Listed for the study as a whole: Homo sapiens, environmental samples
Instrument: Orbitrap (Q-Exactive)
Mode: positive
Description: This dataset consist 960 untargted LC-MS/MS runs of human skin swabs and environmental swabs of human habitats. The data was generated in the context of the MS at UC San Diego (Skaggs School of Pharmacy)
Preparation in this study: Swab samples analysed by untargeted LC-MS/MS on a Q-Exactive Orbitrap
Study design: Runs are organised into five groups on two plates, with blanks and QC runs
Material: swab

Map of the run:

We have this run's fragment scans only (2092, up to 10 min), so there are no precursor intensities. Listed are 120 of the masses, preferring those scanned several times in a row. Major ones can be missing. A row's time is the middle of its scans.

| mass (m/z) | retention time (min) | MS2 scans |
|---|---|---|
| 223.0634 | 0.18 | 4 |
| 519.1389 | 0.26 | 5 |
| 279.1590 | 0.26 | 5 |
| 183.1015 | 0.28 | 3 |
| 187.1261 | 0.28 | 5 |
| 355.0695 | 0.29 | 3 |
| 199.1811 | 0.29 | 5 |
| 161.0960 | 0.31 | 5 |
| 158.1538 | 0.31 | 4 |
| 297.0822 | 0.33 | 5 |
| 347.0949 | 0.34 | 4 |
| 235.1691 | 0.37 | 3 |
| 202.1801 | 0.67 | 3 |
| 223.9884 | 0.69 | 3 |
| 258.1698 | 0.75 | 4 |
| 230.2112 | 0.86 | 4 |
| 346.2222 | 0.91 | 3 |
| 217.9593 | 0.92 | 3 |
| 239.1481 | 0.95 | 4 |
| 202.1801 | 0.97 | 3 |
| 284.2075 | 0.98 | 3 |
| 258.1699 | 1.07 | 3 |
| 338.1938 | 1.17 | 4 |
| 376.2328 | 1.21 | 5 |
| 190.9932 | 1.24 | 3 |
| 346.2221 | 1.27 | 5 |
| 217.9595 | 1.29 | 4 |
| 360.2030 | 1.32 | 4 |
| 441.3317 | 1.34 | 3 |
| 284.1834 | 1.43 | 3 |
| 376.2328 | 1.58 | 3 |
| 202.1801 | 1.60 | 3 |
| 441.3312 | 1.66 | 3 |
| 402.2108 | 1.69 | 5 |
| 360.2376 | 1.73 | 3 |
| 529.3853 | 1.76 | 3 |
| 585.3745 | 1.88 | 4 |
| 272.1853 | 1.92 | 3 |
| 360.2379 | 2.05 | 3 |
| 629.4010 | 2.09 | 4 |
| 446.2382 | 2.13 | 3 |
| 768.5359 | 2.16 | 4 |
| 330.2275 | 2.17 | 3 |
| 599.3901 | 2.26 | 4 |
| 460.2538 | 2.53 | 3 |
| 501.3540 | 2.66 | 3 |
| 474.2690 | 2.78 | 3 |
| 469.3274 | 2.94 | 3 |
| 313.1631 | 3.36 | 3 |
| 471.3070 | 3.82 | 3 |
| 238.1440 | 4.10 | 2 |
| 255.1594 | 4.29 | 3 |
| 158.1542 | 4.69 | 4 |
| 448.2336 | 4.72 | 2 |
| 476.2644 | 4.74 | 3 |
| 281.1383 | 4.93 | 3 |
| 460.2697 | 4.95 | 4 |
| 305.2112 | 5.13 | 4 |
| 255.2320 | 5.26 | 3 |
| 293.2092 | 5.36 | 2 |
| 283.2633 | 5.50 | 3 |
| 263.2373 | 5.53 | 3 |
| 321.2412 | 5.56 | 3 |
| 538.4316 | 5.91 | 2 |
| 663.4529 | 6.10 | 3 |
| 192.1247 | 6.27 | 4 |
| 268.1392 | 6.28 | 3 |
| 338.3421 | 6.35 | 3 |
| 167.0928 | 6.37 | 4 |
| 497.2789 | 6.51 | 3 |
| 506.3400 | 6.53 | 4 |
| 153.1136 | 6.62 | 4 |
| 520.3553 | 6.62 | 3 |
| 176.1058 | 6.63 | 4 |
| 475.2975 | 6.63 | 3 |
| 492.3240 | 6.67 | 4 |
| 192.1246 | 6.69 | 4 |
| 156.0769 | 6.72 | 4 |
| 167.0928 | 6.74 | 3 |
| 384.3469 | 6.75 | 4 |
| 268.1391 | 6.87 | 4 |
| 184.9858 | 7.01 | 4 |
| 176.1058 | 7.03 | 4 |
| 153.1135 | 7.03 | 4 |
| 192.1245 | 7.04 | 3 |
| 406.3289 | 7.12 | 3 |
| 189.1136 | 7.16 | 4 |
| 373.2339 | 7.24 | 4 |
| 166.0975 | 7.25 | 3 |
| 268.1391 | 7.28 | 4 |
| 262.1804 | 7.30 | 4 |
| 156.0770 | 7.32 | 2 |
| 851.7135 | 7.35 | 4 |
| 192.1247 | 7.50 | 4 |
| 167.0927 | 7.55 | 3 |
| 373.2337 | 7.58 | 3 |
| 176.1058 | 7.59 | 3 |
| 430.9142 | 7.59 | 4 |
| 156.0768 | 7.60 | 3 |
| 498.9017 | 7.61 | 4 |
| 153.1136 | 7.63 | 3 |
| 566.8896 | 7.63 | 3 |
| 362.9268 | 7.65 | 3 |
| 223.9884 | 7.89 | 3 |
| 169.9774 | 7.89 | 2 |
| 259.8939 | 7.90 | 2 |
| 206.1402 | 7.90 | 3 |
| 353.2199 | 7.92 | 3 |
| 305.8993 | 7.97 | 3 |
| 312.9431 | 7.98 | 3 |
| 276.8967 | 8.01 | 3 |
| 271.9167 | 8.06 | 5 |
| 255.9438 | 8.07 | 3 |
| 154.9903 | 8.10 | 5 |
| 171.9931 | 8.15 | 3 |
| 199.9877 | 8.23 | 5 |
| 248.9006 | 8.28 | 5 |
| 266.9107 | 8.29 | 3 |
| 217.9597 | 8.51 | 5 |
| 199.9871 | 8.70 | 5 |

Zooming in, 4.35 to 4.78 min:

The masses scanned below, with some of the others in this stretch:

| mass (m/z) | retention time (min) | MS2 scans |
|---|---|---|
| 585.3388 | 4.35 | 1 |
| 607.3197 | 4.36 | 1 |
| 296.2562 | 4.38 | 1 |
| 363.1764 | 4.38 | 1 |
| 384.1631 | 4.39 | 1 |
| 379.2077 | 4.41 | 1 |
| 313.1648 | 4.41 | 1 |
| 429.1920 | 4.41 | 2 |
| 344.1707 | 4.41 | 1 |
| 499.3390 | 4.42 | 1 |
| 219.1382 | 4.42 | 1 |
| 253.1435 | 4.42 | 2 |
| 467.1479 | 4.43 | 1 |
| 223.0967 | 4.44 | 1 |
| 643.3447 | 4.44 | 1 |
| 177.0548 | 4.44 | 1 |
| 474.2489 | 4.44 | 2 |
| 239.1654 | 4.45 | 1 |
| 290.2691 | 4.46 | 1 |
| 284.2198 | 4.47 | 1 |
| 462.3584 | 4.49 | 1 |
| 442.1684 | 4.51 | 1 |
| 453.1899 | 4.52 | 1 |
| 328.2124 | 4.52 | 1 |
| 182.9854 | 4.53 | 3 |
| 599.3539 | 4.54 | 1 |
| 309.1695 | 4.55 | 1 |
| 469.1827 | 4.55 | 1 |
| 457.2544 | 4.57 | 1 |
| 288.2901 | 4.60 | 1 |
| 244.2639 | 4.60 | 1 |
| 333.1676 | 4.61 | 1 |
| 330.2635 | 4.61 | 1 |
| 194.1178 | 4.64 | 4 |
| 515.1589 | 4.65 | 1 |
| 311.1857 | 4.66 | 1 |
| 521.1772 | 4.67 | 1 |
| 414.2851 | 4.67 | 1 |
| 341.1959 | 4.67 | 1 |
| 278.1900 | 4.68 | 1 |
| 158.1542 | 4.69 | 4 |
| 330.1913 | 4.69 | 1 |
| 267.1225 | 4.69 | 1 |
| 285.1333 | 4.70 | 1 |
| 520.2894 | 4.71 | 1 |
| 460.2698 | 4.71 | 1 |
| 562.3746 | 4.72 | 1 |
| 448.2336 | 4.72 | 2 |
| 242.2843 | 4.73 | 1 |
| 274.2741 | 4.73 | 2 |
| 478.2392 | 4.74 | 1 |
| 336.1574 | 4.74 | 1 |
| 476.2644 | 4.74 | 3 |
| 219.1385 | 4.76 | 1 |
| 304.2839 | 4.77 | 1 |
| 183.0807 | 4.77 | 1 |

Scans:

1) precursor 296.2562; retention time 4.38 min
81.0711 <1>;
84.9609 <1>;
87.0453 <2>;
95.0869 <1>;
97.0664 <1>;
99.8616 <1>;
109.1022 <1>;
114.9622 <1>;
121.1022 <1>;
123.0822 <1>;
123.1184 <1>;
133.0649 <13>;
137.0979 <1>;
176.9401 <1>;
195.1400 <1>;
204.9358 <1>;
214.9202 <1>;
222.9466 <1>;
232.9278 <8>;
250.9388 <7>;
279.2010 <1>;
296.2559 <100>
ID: Ion formula C16H35NNaO2+; adduct and structure open. This ion alone may not settle the call.

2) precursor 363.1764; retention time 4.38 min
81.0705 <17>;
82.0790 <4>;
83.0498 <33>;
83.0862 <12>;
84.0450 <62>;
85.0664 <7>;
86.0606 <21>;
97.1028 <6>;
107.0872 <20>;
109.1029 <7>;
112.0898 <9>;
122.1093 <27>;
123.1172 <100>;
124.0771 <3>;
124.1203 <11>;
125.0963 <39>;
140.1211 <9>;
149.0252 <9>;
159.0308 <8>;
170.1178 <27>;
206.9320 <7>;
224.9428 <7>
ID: Formula candidates: C15H27N2O8+, score 0.54. Top candidate: [M+H]+ of C15H26N2O8. If C15H27N2O8+: peaks explained: 170.1178 C9H16NO2+, 125.0963 C8H13O+, 86.0606 C4H8NO+, 84.0450 C4H6NO+, 83.0862 C6H11+, 83.0498 C5H7O+, 81.0705 C6H9+.

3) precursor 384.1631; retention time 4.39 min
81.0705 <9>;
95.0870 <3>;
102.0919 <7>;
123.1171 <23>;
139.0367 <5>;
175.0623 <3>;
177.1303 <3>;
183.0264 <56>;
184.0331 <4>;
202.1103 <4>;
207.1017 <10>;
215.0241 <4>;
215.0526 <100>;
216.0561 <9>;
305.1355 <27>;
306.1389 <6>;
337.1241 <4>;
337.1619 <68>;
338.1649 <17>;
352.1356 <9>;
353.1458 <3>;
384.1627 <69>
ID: Likely formula C16H27NO8 ([M+Na]+, ion C16H27NNaO8+). Confidence 0.73.
Annotated peaks: m/z 81.0705 C6H9+ | m/z 102.0919 C5H12NO+ | m/z 139.0367 C5H8NaO3+ | m/z 183.0264 C6H8NaO5+ | m/z 207.1017 C12H15O3+ | m/z 215.0526 C7H12NaO6+ | m/z 384.1627 C16H27NNaO8+ (precursor)

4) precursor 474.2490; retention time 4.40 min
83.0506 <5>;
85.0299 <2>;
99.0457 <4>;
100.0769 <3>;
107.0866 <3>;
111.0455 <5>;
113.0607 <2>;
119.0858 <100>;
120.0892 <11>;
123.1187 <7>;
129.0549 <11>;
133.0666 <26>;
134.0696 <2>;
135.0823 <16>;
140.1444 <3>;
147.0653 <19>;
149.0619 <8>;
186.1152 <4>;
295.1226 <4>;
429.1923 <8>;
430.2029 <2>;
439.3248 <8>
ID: Fragments with one fitting formula: 129.0549 C6H9O3+, 119.0858 C9H11+.

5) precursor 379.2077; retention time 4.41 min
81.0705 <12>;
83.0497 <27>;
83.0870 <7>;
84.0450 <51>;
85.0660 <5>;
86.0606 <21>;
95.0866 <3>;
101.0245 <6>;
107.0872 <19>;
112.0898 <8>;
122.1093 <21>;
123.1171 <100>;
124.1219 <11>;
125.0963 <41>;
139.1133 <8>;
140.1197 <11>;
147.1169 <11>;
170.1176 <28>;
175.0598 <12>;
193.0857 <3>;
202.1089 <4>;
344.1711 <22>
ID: Elutes with scan 3, and the two masses fit one molecule, C16H27NO8, as [M+Na]+ there and [M+NH4]+ here. So this ion is probably C16H31N2O8+.
Annotated peaks: m/z 81.0705 C6H9+ | m/z 83.0497 C5H7O+ | m/z 84.0450 C4H6NO+ | m/z 85.0660 C5H9O+ | m/z 86.0606 C4H8NO+ | m/z 101.0245 C4H5O3+ | m/z 125.0963 C8H13O+ | m/z 147.1169 C11H15+ | m/z 170.1176 C9H16NO2+ | m/z 175.0598 C7H11O5+ | m/z 344.1711 C16H26NO7+ loss of H2O + NH3

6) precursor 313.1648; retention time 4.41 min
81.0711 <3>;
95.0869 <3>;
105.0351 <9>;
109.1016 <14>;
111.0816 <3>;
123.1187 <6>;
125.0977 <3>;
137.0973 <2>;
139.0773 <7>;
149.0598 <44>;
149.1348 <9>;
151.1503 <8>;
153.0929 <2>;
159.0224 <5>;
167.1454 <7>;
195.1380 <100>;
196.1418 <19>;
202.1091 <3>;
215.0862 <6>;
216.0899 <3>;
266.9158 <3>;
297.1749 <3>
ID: Likely formula C16H24O6 ([M+H]+, ion C16H25O6+). Confidence 0.83.
Annotated peaks: m/z 109.1016 C8H13+ | m/z 149.0598 C9H9O2+ | m/z 195.1380 C12H19O2+

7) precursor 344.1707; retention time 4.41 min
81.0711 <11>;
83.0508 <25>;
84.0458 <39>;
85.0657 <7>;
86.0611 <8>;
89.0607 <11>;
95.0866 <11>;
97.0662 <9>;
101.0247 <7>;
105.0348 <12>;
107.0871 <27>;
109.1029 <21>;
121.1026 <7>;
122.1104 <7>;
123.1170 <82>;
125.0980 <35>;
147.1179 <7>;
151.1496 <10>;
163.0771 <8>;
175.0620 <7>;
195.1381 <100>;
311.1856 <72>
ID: Fragments with one fitting formula: 147.1179 C11H15+.

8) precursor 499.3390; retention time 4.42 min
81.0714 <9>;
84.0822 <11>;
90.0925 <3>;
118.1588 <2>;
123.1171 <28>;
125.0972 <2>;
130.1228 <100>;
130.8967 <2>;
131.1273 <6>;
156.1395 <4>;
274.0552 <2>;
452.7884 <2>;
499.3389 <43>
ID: Formula candidates: C26H47N2O7+, score 0.09. Fragments with one fitting formula: 130.1228 C7H16NO+.

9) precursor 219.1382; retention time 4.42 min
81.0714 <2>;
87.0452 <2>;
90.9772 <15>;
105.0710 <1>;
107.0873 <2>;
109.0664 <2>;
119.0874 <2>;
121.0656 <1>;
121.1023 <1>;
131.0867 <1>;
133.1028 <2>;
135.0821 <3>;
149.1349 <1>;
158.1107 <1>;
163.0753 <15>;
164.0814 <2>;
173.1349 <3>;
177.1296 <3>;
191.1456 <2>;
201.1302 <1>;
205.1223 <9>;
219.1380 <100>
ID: Ion formula C14H19O2+; adduct and structure open. This scan alone may not settle the call.

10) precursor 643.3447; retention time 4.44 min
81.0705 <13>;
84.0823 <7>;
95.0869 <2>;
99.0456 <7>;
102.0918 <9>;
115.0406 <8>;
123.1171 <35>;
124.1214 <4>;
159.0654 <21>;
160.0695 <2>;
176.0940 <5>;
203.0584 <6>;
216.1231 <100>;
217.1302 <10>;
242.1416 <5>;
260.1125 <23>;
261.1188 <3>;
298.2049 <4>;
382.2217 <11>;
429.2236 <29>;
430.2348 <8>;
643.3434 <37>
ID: Fragments with one fitting formula: 102.0918 C5H12NO+, 81.0705 C6H9+.

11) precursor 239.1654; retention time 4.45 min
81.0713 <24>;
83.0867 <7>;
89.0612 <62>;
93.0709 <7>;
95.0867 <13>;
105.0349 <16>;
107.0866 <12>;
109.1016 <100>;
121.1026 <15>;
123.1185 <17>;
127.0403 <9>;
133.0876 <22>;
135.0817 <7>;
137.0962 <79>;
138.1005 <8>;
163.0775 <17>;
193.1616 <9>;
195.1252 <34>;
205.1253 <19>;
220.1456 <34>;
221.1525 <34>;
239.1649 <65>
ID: Likely formula C14H22O3 ([M+H]+, ion C14H23O3+).

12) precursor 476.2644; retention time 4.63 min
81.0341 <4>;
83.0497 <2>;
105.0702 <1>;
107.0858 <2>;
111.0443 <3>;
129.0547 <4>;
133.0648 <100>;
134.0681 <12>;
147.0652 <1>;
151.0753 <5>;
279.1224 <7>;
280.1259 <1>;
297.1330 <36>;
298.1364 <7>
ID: Best ion formula, uncertain: C26H38NO7+. Confidence 0.52.
Annotated peaks: m/z 133.0648 C9H9O+ | m/z 151.0753 C9H11O2+

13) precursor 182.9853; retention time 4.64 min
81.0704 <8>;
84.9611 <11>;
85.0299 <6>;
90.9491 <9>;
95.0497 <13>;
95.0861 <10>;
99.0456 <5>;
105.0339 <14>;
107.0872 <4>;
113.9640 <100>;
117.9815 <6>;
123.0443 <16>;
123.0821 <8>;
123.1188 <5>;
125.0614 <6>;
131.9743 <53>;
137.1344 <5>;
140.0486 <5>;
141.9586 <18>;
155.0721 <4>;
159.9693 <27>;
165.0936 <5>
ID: Likely inorganic or metal-containing ion. Confidence 0.80.

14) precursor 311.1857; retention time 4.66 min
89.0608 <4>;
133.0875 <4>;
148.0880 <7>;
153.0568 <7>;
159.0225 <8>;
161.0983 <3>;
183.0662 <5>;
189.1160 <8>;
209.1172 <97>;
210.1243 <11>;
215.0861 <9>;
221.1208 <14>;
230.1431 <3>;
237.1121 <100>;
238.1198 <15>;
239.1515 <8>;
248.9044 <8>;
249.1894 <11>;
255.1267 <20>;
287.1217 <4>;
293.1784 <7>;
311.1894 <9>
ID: Best ion formula, uncertain: C17H27O5+. Confidence 0.58.
Annotated peaks: m/z 183.0662 C9H11O4+ | m/z 209.1172 C12H17O3+ | m/z 237.1121 C13H17O4+ loss of C4H10O | m/z 311.1894 C17H27O5+ (precursor)

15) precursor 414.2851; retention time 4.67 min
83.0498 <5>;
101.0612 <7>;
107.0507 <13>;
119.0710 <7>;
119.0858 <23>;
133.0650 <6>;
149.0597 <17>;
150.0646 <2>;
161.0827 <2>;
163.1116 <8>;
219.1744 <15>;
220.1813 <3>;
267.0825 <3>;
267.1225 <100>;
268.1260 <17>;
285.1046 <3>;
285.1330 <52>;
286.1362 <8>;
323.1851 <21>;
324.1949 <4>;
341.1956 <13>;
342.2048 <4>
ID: Ion formula C22H40NO6+; adduct and structure open. Some main peaks are unassigned, so the spectrum may be mixed.

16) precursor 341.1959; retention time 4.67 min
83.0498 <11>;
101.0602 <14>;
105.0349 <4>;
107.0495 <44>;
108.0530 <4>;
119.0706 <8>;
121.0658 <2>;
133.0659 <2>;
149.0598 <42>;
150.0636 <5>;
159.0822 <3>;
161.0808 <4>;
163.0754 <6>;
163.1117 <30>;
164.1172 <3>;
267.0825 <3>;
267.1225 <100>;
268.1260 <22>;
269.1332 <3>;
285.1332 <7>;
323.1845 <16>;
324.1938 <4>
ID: Likely formula C18H28O6 ([M+H]+, ion C18H29O6+). Confidence 0.98. Likely class: Benzene and substituted derivatives.
Annotated peaks: m/z 83.0498 C5H7O+ | m/z 101.0602 C5H9O2+ | m/z 107.0495 C7H7O+ | m/z 119.0706 C5H11O3+ | m/z 149.0598 C9H9O2+ | m/z 161.0808 C7H13O4+ | m/z 163.0754 C10H11O2+ | m/z 163.1117 C11H15O+
Possible structures for C18H28O6 [M+H]+ (probability): CC(C)(C)c1cc(CCC(=O)OCC(CO)(CO)CO)ccc1O (in silico), p=21% | other, p=79%

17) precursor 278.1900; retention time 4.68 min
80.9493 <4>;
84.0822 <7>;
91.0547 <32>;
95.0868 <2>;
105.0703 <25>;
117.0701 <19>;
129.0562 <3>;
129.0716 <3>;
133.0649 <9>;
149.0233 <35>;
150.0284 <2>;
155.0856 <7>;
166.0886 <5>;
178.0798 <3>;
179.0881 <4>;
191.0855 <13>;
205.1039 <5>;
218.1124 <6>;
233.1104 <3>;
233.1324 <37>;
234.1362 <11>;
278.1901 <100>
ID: Ion formula C20H24N+; adduct and structure open.

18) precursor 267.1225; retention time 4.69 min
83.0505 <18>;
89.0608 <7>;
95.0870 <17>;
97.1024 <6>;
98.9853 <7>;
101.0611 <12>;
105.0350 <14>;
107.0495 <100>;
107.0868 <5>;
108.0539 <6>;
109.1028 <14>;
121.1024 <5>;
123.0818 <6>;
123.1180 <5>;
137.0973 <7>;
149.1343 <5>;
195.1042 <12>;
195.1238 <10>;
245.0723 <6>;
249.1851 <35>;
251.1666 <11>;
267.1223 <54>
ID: Best ion formula, uncertain: C14H19O5+. This scan alone may not settle the call.

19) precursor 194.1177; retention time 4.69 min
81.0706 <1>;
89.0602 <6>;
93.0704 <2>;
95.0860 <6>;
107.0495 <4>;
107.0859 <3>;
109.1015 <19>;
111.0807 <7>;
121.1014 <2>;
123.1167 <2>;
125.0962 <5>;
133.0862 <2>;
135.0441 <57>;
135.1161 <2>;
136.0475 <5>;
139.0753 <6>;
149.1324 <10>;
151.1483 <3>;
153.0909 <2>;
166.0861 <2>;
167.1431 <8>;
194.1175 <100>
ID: Likely formula C11H16NO2 ([M]+, ion C11H16NO2+). Confidence 0.77.
Annotated peaks: m/z 93.0704 C7H9+ | m/z 95.0860 C7H11+ loss of C4H5NO2 | m/z 107.0495 C7H7O+ loss of C4H9NO | m/z 107.0859 C8H11+ loss of C3H5NO2 | m/z 109.1015 C8H13+ loss of C3H3NO2 | m/z 111.0807 C7H11O+ loss of C4H5NO | m/z 121.1014 C9H13+ loss of C2H3NO2 | m/z 125.0962 C8H13O+ loss of C3H3NO | m/z 135.0441 C8H7O2+ loss of C3H9N | m/z 139.0753 C8H11O2+ loss of C3H5N | m/z 194.1175 C11H16NO2+ (precursor)
Possible structures for C11H16NO2 [M]+ (probability): (4-carboxyphenyl)methyl-trimethylazanium, C[N+](C)(C)Cc1ccc(C(=O)O)cc1, p=46% | other, p=54%

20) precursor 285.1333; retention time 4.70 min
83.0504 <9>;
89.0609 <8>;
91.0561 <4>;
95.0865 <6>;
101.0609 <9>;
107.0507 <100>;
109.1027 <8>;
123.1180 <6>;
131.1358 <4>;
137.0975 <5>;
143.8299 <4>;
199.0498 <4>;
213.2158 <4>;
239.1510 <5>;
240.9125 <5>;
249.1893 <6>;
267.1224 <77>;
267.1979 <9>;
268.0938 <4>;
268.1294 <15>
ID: Best ion formula, uncertain: C14H21O6+. This ion alone may not settle the call. Some main peaks are unassigned, so the spectrum may be mixed.

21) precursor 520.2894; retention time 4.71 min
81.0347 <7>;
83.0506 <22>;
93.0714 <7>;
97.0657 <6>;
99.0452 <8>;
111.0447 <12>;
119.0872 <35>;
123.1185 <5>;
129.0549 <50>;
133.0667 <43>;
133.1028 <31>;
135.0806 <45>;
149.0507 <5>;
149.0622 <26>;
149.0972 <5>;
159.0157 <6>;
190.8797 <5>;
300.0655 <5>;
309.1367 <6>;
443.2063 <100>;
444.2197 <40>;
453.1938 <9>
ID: Fragments with one fitting formula: 135.0806 C9H11O+, 129.0549 C6H9O3+, 111.0447 C6H7O2+.

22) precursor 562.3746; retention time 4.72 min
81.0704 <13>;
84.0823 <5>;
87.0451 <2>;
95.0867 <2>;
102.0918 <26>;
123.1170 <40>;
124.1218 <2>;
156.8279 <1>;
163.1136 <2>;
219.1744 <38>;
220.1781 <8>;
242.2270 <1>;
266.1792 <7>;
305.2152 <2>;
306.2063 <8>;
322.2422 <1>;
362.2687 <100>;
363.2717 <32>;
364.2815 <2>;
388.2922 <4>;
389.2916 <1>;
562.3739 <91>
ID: Best ion formula, uncertain: C32H52NO7+. Confidence 0.61.
Annotated peaks: m/z 81.0704 C6H9+ | m/z 102.0918 C5H12NO+ | m/z 219.1744 C15H23O+ | m/z 562.3739 C32H52NO7+ (precursor)
Possible structures for C32H51NO7 [M+H]+ (probability): CC(C)(C)c1cc(CCC(=O)OCCN2C(C)(C)CC(OC(=O)CCC(=O)O)CC2(C)C)cc(C(C)(C)C)c1O (in silico), p=19% | other, p=81%

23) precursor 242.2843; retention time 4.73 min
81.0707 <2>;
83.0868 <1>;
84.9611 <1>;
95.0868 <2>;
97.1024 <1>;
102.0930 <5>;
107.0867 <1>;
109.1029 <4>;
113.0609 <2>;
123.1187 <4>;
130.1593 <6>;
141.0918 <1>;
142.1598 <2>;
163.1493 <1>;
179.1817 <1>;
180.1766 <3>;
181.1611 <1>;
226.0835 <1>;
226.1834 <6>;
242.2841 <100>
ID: Best ion formula, uncertain: C16H36N+.

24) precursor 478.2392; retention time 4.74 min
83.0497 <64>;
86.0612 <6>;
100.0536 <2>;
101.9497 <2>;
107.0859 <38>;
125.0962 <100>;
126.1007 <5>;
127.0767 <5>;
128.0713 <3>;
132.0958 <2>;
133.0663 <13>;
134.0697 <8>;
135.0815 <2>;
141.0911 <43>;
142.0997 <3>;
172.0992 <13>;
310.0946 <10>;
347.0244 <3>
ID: Fragments with one fitting formula: 141.0911 C8H13O2+, 125.0962 C8H13O+, 107.0859 C8H11+, 83.0497 C5H7O+.

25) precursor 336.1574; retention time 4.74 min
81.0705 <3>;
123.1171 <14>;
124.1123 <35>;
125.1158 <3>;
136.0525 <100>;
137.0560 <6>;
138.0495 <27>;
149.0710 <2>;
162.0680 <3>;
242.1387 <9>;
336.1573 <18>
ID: Best ion formula, uncertain: C15H27ClNO5+. Confidence 0.50.
Annotated peaks: m/z 124.1123 C8H14N+ | m/z 136.0525 C5H11ClNO+ | m/z 242.1387 C12H20NO4+ loss of C3H7ClO | m/z 336.1573 C15H27ClNO5+ (precursor)
Possible structures for C15H26ClNO5 [M+H]+ (probability): CC1(C)CC(OC(=O)CCC(=O)O)CC(C)(C)N1OCCCl (in silico), p=15% | other, p=85%

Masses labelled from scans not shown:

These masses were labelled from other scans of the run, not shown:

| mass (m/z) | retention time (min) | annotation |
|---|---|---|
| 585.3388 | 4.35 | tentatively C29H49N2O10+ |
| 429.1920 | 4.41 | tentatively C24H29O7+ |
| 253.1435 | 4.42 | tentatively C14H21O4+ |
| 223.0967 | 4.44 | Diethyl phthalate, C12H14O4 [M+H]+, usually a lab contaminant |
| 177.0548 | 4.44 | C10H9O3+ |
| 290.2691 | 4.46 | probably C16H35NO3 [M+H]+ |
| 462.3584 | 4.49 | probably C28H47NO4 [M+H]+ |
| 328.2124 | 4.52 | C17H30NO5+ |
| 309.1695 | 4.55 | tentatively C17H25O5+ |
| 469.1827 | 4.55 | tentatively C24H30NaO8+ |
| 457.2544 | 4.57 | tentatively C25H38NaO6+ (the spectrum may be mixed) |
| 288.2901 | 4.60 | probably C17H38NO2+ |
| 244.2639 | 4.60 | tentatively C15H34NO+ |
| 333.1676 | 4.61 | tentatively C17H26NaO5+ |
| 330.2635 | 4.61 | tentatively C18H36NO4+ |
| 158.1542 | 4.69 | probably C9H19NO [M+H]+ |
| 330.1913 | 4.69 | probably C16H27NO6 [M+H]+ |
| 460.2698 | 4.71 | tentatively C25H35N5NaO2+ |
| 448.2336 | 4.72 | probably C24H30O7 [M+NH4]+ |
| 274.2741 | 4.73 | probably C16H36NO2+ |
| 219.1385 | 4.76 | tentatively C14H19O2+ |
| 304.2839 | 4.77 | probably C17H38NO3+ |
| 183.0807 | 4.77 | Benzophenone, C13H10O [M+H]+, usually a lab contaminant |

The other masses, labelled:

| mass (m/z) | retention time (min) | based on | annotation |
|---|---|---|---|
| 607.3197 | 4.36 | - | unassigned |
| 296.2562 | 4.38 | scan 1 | probably C16H35NNaO2+ |
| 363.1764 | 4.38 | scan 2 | unassigned |
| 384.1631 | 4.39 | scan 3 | probably C16H27NO8 [M+Na]+ |
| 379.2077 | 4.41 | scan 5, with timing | probably [M+NH4]+ of the molecule that gives 384.1631 (C16H27NO8) |
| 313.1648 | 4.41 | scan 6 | probably C16H24O6 [M+H]+ |
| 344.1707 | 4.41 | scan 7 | unassigned |
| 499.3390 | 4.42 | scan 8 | unassigned |
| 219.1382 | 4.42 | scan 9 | probably C14H19O2+ |
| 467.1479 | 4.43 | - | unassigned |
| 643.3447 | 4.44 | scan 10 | unassigned |
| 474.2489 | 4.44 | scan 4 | unassigned |
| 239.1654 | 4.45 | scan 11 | probably C14H22O3 [M+H]+ |
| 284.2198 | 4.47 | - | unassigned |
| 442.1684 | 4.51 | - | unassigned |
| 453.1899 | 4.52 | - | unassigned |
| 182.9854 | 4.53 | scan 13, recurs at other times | probably an inorganic or metal-containing ion (perhaps background, or a peak's tail) |
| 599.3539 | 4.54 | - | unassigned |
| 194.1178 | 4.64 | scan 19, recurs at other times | probably C11H16NO2 [M]+ (perhaps background, or a peak's tail) |
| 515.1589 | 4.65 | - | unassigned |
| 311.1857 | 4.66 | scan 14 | tentatively C17H27O5+ |
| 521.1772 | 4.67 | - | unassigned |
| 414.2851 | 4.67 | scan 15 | probably C22H40NO6+ (the spectrum may be mixed) |
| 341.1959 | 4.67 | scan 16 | probably C18H28O6 [M+H]+ |
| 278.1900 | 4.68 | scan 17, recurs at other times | probably C20H24N+ (perhaps background, or a peak's tail) |
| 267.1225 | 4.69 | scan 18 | tentatively C14H19O5+ |
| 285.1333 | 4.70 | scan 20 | tentatively C14H21O6+ (the spectrum may be mixed) |
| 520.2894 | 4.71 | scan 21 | unassigned |
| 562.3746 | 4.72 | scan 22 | tentatively C32H52NO7+ |
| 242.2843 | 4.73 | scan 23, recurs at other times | tentatively C16H36N+ (perhaps background, or a peak's tail) |
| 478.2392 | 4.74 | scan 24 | unassigned |
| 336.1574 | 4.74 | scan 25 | tentatively C15H27ClNO5+ |
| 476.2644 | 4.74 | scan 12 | tentatively C26H38NO7+ |

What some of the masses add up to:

- At 4.39 min, 2 masses probably come from one molecule, C16H27NO8: 384.1631 [M+Na]+ and 379.2077 [M+NH4]+.